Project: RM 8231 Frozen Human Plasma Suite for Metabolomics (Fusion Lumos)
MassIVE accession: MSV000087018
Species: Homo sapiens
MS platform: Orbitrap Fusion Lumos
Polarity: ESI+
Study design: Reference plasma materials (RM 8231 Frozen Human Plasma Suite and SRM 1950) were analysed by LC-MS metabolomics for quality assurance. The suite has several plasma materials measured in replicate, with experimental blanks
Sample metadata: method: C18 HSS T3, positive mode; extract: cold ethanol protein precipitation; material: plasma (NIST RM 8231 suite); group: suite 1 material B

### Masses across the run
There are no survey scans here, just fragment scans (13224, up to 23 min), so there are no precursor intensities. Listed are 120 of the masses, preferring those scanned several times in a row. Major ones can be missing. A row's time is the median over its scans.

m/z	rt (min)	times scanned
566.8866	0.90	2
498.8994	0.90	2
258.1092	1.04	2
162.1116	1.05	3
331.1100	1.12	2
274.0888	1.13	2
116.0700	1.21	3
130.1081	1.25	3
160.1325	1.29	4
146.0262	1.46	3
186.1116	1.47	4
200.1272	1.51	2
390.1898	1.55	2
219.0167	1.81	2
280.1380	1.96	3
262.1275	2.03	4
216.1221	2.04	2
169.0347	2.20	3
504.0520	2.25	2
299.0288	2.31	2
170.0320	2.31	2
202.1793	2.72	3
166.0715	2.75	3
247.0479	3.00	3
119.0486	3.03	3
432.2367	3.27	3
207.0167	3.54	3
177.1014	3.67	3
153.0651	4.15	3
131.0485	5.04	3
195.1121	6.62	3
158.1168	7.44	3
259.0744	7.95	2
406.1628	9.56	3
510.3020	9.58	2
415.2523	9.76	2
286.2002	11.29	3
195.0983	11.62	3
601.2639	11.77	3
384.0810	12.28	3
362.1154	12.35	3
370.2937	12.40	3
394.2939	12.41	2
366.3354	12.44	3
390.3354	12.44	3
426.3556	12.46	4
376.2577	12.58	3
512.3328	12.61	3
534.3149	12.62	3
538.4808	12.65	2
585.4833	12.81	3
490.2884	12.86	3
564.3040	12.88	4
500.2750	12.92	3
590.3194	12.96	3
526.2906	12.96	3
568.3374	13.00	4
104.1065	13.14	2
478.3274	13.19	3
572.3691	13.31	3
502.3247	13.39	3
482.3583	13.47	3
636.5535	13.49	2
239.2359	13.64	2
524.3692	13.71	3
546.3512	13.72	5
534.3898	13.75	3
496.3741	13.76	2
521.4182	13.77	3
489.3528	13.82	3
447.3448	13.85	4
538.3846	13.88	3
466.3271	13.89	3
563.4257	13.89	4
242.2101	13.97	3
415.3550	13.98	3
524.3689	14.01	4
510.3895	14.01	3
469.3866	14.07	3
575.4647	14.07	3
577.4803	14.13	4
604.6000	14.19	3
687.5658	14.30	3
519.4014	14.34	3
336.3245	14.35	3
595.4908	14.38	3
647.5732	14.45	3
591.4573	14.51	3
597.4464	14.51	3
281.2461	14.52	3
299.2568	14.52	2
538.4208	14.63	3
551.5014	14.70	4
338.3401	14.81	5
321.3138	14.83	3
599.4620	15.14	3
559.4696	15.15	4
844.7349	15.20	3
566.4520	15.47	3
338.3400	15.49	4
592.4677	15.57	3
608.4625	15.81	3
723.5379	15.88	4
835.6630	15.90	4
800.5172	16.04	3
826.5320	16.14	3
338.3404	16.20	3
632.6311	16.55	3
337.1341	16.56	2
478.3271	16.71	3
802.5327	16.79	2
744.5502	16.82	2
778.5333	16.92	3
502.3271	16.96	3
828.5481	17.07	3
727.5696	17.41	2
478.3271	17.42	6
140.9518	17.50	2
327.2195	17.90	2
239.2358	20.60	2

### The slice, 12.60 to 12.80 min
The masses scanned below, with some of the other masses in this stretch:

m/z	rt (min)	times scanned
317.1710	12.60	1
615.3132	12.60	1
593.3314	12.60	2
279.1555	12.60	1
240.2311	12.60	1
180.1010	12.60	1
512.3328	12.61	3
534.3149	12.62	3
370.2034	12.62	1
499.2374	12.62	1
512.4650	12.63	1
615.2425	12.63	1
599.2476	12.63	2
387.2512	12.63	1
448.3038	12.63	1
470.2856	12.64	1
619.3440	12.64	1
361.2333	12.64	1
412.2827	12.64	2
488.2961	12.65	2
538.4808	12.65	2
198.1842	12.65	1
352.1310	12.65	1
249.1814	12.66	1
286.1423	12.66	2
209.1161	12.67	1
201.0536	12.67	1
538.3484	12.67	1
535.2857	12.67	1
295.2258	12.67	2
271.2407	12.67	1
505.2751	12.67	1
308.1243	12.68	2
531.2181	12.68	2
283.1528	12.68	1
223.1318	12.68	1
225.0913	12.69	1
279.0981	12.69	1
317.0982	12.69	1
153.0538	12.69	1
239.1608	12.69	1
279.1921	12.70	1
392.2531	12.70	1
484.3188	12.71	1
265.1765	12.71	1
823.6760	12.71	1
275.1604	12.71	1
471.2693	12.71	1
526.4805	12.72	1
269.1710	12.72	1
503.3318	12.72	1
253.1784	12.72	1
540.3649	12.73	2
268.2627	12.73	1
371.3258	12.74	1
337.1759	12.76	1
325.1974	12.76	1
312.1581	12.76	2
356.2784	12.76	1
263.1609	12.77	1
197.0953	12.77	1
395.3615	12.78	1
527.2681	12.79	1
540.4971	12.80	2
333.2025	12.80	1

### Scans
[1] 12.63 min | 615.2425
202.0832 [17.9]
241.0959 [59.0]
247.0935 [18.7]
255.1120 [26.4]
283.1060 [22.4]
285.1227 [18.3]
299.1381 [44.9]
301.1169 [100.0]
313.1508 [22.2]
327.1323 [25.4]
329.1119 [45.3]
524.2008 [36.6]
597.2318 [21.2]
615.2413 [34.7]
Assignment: C33H35N4O8+; most likely C33H34N4O8 as [M+H]+. No structure assigned. Confidence 0.93.
Fragment ions:
  202.0832 C10H10N4O+•
  241.0959 C14H13N2O2+
  247.0935 C12H13N3O3+•
  283.1060 C16H15N2O3+
  301.1169 C16H17N2O4+
  327.1323 C18H19N2O4+
  597.2318 C33H33N4O7+ (H2O lost)
  615.2413 C33H35N4O8+ precursor

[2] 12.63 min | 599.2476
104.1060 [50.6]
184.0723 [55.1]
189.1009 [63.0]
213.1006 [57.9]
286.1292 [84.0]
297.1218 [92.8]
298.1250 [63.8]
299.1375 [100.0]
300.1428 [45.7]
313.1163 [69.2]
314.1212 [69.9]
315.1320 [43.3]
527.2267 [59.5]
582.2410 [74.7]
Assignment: By mass alone: 104.1060 C5H14NO+. Tentative formulas, best first: C33H35N4O7+, score 0.10. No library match.

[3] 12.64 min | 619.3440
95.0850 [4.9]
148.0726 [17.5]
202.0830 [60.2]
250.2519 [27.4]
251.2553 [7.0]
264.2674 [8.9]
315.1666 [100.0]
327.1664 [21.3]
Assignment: Ion formula probably C33H48N4NaO6+. The call may need more than this one scan. Confidence 0.51.
Ranked candidates for C33H48N4O6 [M+Na]+:
  Stercobilinogen, CCC1C(=O)NC(Cc2[nH]c(Cc3[nH]c(CC4NC(=O)C(C)C4CC)c(C)c3CCC(=O)O)c(CCC(=O)O)c2C)C1C: 31%
  other: 69%
Fragment ions:
  95.0850 C7H11+
  148.0726 C7H11NNaO+
  202.0830 C10H13NNaO2+
  250.2519 C17H32N+
  264.2674 C18H34N+
  315.1666 C16H24N2NaO3+
  327.1664 C17H24N2NaO3+

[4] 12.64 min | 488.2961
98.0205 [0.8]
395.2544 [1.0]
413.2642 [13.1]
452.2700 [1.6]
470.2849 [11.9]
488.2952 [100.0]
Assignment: Level 2: glycocholic acid | C26H43NO6 | [M+Na]+ | CC(CCC(=O)NCC(=O)O)C1CCC2C3C(O)CC4CC(O)CCC4(C)C3CC(O)C12C.
Fragment ions:
  98.0205 C2H5NNaO2+
  395.2544 C26H35O3+
  413.2642 C24H38NaO4+ (C2H5NO2 lost)
  470.2849 C26H41NNaO5+ (H2O lost)
  488.2952 C26H43NNaO6+ precursor

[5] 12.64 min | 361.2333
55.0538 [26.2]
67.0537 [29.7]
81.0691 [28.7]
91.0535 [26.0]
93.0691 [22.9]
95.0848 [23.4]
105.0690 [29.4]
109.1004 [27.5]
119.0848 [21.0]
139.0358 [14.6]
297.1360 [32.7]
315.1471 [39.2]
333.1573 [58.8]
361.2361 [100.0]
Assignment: Ion formula probably C20H34NaO4+. Confidence 0.55.
Fragment ions:
  55.0538 C4H7+
  67.0537 C5H7+
  81.0691 C6H9+
  91.0535 C7H7+
  93.0691 C7H9+
  95.0848 C7H11+
  105.0690 C8H9+
  109.1004 C8H13+
  119.0848 C9H11+
  139.0358 C5H8NaO3+
  361.2361 C20H34NaO4+ precursor

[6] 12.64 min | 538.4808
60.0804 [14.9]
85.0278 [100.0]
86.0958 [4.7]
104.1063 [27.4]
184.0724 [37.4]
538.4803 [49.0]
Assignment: Lipid: CAR 26:1 (C33H63NO4, [M+H]+). Double-bond position and branching are not determined.
Fragment ions:
  60.0804 C3H10N+
  85.0278 C4H5O2+
  86.0958 C5H12N+
  104.1063 C5H14NO+
  538.4803 C33H64NO4+ precursor

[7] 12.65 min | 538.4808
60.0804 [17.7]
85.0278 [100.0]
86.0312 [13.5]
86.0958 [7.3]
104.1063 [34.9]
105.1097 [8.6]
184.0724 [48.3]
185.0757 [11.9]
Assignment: By mass alone: 104.1063 C5H14NO+, 86.0958 C5H12N+, 85.0278 C4H5O2+, 60.0804 C3H10N+. No formula scored well. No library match.

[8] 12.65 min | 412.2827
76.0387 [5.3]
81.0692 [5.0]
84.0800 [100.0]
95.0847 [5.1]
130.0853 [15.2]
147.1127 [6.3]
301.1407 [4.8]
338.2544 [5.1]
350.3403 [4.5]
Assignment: Ion formula probably C26H38NO3+. Confidence 0.55.
Fragment ions:
  76.0387 C2H6NO2+
  81.0692 C6H9+
  84.0800 C5H10N+
  95.0847 C7H11+
  130.0853 C6H12NO2+

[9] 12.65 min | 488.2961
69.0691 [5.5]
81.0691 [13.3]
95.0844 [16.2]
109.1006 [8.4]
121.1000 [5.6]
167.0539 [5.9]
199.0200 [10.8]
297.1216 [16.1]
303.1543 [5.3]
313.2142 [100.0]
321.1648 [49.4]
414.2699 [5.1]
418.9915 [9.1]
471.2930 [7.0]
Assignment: C26H43NNaO6+; most likely C26H43NO6 as [M+Na]+. No structure assigned. A better scan would help confirm this. Confidence 0.82.
Ranked candidates for C26H43NO6 [M+Na]+:
  CC(CCC(=O)NCC(=O)O)C1CCC2C3CC(O)C4CC(O)CCC4(C)C3CC(O)C12C: 11%
  CC(CCC(=O)NCC(=O)O)C1CCC2C3(O)CCC4CC(O)CCC4(C)C3CC(O)C12C: 6%
  glycohyocholic acid, CC(CCC(=O)NCC(=O)O)C1CCC2C3C(O)C(O)C4CC(O)CCC4(C)C3CCC12C: 5%
  glycocholic acid, CC(CCC(=O)NCC(=O)O)C1CCC2C3C(O)CC4CC(O)CCC4(C)C3CC(O)C12C: 5%
  other: 73%
Fragment ions:
  69.0691 C5H9+
  81.0691 C6H9+
  95.0844 C7H11+
  109.1006 C8H13+
  121.1000 C9H13+
  167.0539 C5H11O6+
  199.0200 C6H8NaO6+
  303.1543 C16H24NaO4+
  313.2142 C21H29O2+
  321.1648 C16H26NaO5+

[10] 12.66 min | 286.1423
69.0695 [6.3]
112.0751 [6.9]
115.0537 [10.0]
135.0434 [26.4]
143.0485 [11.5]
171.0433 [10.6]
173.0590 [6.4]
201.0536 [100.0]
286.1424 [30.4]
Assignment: C17H19NO3, seen as [M+H]+. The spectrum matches Piperine, O=C(C=CC=Cc1ccc2c(c1)OCO2)N1CCCCC1 (MSI level 2).
Fragment ions:
  69.0695 C5H9+
  112.0751 C6H10NO+
  115.0537 C9H7+
  135.0434 C8H7O2+
  143.0485 C10H7O+
  171.0433 C11H7O2+
  173.0590 C11H9O2+
  201.0536 C12H9O3+ (C5H11N lost)
  286.1424 C17H20NO3+ precursor

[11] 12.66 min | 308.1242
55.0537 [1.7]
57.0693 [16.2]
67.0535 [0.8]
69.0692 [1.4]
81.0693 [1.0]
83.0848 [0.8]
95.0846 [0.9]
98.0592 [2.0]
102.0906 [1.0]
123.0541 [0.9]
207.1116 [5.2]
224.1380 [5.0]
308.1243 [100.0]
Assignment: Elutes with scan 10, and the two masses fit one molecule, C17H19NO3, as [M+H]+ there and [M+Na]+ here. [M+Na]+ of C17H19NO3, probably Piperine, O=C(C=CC=Cc1ccc2c(c1)OCO2)N1CCCCC1. Confidence 0.78.
Ranked candidates for C17H19NO3 [M+Na]+:
  Piperine, O=C(C=CC=Cc1ccc2c(c1)OCO2)N1CCCCC1: 78%
  other: 22%
Fragment ions:
  55.0537 C4H7+
  57.0693 C4H9+
  67.0535 C5H7+
  69.0692 C5H9+
  81.0693 C6H9+
  83.0848 C6H11+
  95.0846 C7H11+
  98.0592 C5H8NO+
  102.0906 C5H12NO+
  308.1243 C17H19NNaO3+ precursor

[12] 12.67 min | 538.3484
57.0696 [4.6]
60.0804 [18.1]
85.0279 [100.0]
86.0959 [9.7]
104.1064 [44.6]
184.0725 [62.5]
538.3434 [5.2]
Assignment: C26H53NO8P+; most likely C26H52NO8P as [M+H]+. No structure assigned. Confidence 0.96.
Fragment ions:
  57.0696 C4H9+
  60.0804 C3H10N+
  85.0279 C4H5O2+
  86.0959 C5H12N+
  104.1064 C5H14NO+
  184.0725 C5H15NO4P+
  538.3434 C26H53NO8P+ precursor

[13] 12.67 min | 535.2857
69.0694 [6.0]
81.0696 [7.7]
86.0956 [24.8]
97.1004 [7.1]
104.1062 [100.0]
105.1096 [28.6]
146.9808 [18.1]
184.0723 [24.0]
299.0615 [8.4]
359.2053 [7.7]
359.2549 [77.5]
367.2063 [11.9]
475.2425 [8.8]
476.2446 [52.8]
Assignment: By mass alone: 104.1062 C5H14NO+, 97.1004 C7H13+, 86.0956 C5H12N+, 81.0696 C6H9+, 69.0694 C5H9+. No formula scored well. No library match.

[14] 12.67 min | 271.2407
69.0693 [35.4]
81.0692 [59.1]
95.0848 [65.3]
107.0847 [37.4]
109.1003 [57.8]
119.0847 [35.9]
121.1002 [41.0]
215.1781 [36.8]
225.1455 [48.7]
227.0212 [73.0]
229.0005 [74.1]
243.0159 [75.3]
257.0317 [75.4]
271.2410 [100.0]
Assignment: Ion formula probably C20H31+. Confidence 0.82.
Fragment ions:
  69.0693 C5H9+
  81.0692 C6H9+
  95.0848 C7H11+
  107.0847 C8H11+
  109.1003 C8H13+
  119.0847 C9H11+
  121.1002 C9H13+
  215.1781 C16H23+ (C4H8 lost)
  271.2410 C20H31+ precursor

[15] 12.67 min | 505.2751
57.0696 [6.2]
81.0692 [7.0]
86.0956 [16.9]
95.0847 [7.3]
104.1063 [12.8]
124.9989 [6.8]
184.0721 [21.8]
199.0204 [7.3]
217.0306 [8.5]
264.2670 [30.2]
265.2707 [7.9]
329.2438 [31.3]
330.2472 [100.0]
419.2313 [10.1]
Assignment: Precursor loses C6H8O6 to 329.2438. By mass alone: 104.1063 C5H14NO+, 95.0847 C7H11+, 86.0956 C5H12N+, 81.0692 C6H9+, 57.0696 C4H9+. No formula scored well. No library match.

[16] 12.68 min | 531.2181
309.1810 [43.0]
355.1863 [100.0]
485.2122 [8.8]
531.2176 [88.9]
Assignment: C26H36NaO10+; most likely C26H36O10 as [M+Na]+. No structure assigned. Confidence 0.89.
Fragment ions:
  309.1810 C19H26NaO2+
  355.1863 C20H28NaO4+
  485.2122 C25H34NaO8+ (CH2O2 lost)
  531.2176 C26H36NaO10+ precursor

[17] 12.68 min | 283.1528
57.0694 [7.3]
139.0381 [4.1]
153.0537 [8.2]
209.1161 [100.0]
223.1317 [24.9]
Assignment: C15H23O5+; most likely C15H22O5 as [M+H]+. No structure assigned. Confidence 0.98.
Ranked candidates for C15H22O5 [M+H]+:
  CCCCCc1cc(C(=O)OC)c(CCC(=O)OC)o1: 18%
  other: 82%
Fragment ions:
  57.0694 C4H9+
  139.0381 C7H7O3+
  153.0537 C8H9O3+
  209.1161 C12H17O3+ (C3H6O2 lost)
  223.1317 C13H19O3+ (C2H4O2 lost)

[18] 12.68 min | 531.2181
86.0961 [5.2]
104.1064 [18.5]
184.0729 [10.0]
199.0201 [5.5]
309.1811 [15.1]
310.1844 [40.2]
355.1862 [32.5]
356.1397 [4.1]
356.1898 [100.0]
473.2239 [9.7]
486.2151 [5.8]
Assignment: Ion formula probably C26H36NaO10+. A better scan would help confirm this. Some main peaks are unassigned, so the spectrum may be mixed.

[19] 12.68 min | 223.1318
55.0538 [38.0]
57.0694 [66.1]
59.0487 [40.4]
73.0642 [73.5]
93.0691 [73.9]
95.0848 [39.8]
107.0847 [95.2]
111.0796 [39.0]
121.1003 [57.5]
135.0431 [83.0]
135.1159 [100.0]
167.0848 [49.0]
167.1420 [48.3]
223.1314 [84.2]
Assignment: Composition C13H19O3+; not identified further. Confidence 0.99.
Fragment ions:
  55.0538 C4H7+
  57.0694 C4H9+
  59.0487 C3H7O+
  73.0642 C4H9O+
  93.0691 C7H9+
  95.0848 C7H11+
  107.0847 C8H11+
  111.0796 C7H11O+
  121.1003 C9H13+
  135.0431 C8H7O2+ (C5H12O lost)
  135.1159 C10H15+ (C3H4O3 lost)
  167.1420 C11H19O+ (C2O2 lost)
  223.1314 C13H19O3+ precursor

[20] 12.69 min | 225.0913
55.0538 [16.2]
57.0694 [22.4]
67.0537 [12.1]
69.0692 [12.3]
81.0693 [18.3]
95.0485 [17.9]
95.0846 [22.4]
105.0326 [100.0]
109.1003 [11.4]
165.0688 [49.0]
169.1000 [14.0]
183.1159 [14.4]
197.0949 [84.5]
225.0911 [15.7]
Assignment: Composition C15H13O2+; not identified further. Confidence 1.00.
Fragment ions:
  55.0538 C4H7+
  67.0537 C5H7+
  95.0485 C6H7O+
  105.0326 C7H5O+
  165.0688 C13H9+ (C2H4O2 lost)
  169.1000 C13H13+ (C2O2 lost)
  197.0949 C14H13O+ (CO lost)
  225.0911 C15H13O2+ precursor

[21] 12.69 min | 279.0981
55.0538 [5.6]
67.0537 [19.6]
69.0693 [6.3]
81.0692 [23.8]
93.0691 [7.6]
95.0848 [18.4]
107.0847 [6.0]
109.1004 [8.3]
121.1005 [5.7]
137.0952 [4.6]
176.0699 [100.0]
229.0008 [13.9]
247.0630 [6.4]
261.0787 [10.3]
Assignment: By mass alone: 121.1005 C9H13+, 109.1004 C8H13+, 107.0847 C8H11+, 95.0848 C7H11+, 93.0691 C7H9+, 81.0692 C6H9+, 69.0693 C5H9+, 67.0537 C5H7+, 55.0538 C4H7+. No formula scored well. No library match.

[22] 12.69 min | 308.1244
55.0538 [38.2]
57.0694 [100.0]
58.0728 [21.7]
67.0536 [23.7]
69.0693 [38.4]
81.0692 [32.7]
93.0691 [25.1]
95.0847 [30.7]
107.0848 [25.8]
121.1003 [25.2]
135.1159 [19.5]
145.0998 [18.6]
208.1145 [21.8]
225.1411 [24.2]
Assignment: Elutes with scan 10, and the two masses fit one molecule, C17H19NO3, as [M+H]+ there and [M+Na]+ here. [M+Na]+ of C17H19NO3, probably Piperine, O=C(C=CC=Cc1ccc2c(c1)OCO2)N1CCCCC1. A better scan would help confirm this. Confidence 0.74.
Ranked candidates for C17H19NO3 [M+Na]+:
  Piperine, O=C(C=CC=Cc1ccc2c(c1)OCO2)N1CCCCC1: 74%
  other: 26%
Fragment ions:
  55.0538 C4H7+
  57.0694 C4H9+
  67.0536 C5H7+
  69.0693 C5H9+
  81.0692 C6H9+
  93.0691 C7H9+
  95.0847 C7H11+
  107.0848 C8H11+
  121.1003 C9H13+
  135.1159 C10H15+
  145.0998 C11H13+

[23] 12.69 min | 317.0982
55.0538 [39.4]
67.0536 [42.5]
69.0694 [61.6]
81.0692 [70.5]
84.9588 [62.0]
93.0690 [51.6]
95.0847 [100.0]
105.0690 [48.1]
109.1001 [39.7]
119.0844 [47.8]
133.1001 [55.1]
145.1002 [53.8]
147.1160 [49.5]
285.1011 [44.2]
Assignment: Ion formula probably C15H18NaO6+. Confidence 0.55.
Fragment ions:
  55.0538 C4H7+
  67.0536 C5H7+
  69.0694 C5H9+
  81.0692 C6H9+
  93.0690 C7H9+
  95.0847 C7H11+
  105.0690 C8H9+
  109.1001 C8H13+
  119.0844 C9H11+
  133.1001 C10H13+
  145.1002 C11H13+
  147.1160 C11H15+

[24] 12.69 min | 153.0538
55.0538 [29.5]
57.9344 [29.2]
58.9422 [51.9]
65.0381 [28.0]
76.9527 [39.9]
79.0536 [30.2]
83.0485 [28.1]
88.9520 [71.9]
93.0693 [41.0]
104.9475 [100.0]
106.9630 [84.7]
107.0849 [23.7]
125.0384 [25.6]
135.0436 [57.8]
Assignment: C8H9O3+; most likely C8H8O3 as [M+H]+. No structure assigned.

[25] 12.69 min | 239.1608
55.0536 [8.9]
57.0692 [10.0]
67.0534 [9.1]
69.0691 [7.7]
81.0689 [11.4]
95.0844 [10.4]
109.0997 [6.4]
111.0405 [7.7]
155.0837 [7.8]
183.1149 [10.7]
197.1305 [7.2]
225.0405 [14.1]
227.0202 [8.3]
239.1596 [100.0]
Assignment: C12H24NaO3+; most likely C12H24O3 as [M+Na]+. No structure assigned. Confidence 0.86.
Fragment ions:
  55.0536 C4H7+
  57.0692 C4H9+
  67.0534 C5H7+
  69.0691 C5H9+
  81.0689 C6H9+
  95.0844 C7H11+
  109.0997 C8H13+
  111.0405 C4H8NaO2+
  239.1596 C12H24NaO3+ precursor

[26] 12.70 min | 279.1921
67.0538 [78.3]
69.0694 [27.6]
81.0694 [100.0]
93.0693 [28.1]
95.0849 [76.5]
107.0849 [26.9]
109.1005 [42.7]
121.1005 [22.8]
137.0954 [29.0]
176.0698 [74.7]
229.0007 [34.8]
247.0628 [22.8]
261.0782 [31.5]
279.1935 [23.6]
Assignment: Ion formula probably C15H28NaO3+. Confidence 0.71.
Fragment ions:
  67.0538 C5H7+
  69.0694 C5H9+
  81.0694 C6H9+
  93.0693 C7H9+
  95.0849 C7H11+
  107.0849 C8H11+
  109.1005 C8H13+
  121.1005 C9H13+
  137.0954 C9H13O+
  279.1935 C15H28NaO3+ precursor

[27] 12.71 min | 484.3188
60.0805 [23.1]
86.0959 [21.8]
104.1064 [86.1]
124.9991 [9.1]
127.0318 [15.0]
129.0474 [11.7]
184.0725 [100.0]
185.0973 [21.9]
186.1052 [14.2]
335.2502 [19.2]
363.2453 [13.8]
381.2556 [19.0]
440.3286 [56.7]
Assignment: Precursor loses CO2 to 440.3286. By mass alone: 104.1064 C5H14NO+, 86.0959 C5H12N+, 60.0805 C3H10N+. No formula scored well. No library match.

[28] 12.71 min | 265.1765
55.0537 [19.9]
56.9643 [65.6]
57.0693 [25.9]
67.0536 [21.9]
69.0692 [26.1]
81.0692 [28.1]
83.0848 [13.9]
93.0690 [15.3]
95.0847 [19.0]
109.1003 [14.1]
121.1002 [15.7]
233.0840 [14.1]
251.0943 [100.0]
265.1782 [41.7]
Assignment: By mass alone: 109.1003 C8H13+, 95.0847 C7H11+, 83.0848 C6H11+, 81.0692 C6H9+, 69.0692 C5H9+, 67.0536 C5H7+, 57.0693 C4H9+, 55.0537 C4H7+. No formula scored well. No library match.

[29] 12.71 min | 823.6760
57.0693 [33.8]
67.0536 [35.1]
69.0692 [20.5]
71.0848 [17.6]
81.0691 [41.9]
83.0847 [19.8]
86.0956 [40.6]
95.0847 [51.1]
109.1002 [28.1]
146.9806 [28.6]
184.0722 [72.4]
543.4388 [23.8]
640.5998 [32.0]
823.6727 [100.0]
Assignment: By mass alone: 109.1002 C8H13+, 95.0847 C7H11+, 86.0956 C5H12N+, 83.0847 C6H11+, 81.0691 C6H9+, 71.0848 C5H11+, 69.0692 C5H9+, 67.0536 C5H7+, 57.0693 C4H9+. No formula scored well. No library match.

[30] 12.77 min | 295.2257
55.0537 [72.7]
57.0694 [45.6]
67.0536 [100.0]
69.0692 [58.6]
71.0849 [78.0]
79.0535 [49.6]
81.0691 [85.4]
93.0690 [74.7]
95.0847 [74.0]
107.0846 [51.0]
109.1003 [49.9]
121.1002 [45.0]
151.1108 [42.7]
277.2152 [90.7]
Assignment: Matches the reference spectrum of FA 18:3;O: C18H30O3, ion [M+H]+.
Fragment ions:
  55.0537 C4H7+
  57.0694 C4H9+
  67.0536 C5H7+
  69.0692 C5H9+
  71.0849 C5H11+
  79.0535 C6H7+
  81.0691 C6H9+
  93.0690 C7H9+
  95.0847 C7H11+
  107.0846 C8H11+
  109.1003 C8H13+
  121.1002 C9H13+
  151.1108 C10H15O+

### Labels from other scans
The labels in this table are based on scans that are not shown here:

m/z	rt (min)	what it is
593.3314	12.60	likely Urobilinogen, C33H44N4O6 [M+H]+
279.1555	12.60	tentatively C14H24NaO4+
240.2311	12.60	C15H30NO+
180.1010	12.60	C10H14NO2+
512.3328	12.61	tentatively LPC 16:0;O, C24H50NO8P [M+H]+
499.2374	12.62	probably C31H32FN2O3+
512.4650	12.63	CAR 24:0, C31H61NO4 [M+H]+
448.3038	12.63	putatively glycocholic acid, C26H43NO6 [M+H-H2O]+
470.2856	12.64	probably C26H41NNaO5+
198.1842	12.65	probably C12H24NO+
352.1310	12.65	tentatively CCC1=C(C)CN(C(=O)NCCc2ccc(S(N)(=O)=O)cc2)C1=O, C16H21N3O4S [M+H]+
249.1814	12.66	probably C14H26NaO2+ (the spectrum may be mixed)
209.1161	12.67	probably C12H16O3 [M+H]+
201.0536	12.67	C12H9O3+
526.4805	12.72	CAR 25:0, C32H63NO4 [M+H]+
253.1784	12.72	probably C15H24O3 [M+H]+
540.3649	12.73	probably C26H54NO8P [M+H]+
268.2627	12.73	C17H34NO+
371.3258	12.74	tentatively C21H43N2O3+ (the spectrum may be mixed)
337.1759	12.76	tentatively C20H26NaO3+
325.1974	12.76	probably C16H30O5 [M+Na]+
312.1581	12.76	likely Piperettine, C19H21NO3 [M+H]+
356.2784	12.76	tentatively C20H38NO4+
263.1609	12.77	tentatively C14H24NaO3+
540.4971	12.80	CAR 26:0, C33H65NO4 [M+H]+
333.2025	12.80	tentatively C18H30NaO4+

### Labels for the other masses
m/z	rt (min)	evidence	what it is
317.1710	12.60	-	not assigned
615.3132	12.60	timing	probably [M+Na]+ of the molecule that gives 593.3314 (likely Urobilinogen)
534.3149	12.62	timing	probably [M+Na]+ of the molecule that gives 512.3328 (tentatively LPC 16:0;O)
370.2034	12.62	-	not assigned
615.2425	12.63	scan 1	probably C33H34N4O8 [M+H]+
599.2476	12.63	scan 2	not assigned
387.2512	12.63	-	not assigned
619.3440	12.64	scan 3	tentatively C33H48N4NaO6+
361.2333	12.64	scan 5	tentatively C20H34NaO4+
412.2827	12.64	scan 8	tentatively C26H38NO3+
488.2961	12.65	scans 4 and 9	putatively glycocholic acid, C26H43NO6 [M+Na]+
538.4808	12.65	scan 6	CAR 26:1, C33H63NO4 [M+H]+
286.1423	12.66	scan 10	putatively Piperine, C17H19NO3 [M+H]+
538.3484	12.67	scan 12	probably C26H52NO8P [M+H]+
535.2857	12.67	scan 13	not assigned
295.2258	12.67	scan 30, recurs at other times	putatively FA 18:3;O, C18H30O3 [M+H]+ (perhaps background, or a peak's tail)
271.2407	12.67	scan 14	tentatively C20H31+
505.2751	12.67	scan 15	not assigned
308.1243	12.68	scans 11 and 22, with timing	probably [M+Na]+ of the molecule that gives 286.1423 (putatively Piperine)
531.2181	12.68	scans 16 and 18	probably C26H36O10 [M+Na]+
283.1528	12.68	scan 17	probably C15H22O5 [M+H]+
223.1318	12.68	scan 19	C13H19O3+
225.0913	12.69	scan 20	C15H13O2+
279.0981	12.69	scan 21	not assigned
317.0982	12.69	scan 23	tentatively C15H18NaO6+
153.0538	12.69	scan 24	probably C8H8O3 [M+H]+
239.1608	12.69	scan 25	probably C12H24O3 [M+Na]+
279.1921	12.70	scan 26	tentatively C15H28NaO3+
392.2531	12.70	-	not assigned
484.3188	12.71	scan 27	not assigned
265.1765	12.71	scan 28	not assigned
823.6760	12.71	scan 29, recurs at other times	not assigned (perhaps background, or a peak's tail)
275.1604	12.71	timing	probably [M+Na]+ of the molecule that gives 253.1784 (C15H24O3)
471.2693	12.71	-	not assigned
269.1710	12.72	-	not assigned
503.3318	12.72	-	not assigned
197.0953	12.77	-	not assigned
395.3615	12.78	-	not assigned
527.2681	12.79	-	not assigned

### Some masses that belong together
- At 12.60 min, 2 masses probably come from one molecule, likely Urobilinogen (C33H44N4O6): 593.3314 [M+H]+ and 615.3132 [M+Na]+.
- At 12.61 min, 2 masses probably come from one molecule, tentatively LPC 16:0;O (C24H50NO8P): 512.3328 [M+H]+ and 534.3149 [M+Na]+.
- At 12.66 min, 2 masses probably come from one molecule, putatively Piperine (C17H19NO3): 286.1423 [M+H]+ and 308.1243 [M+Na]+.
- At 12.72 min, 2 masses probably come from one molecule, C15H24O3: 253.1784 [M+H]+ and 275.1604 [M+Na]+.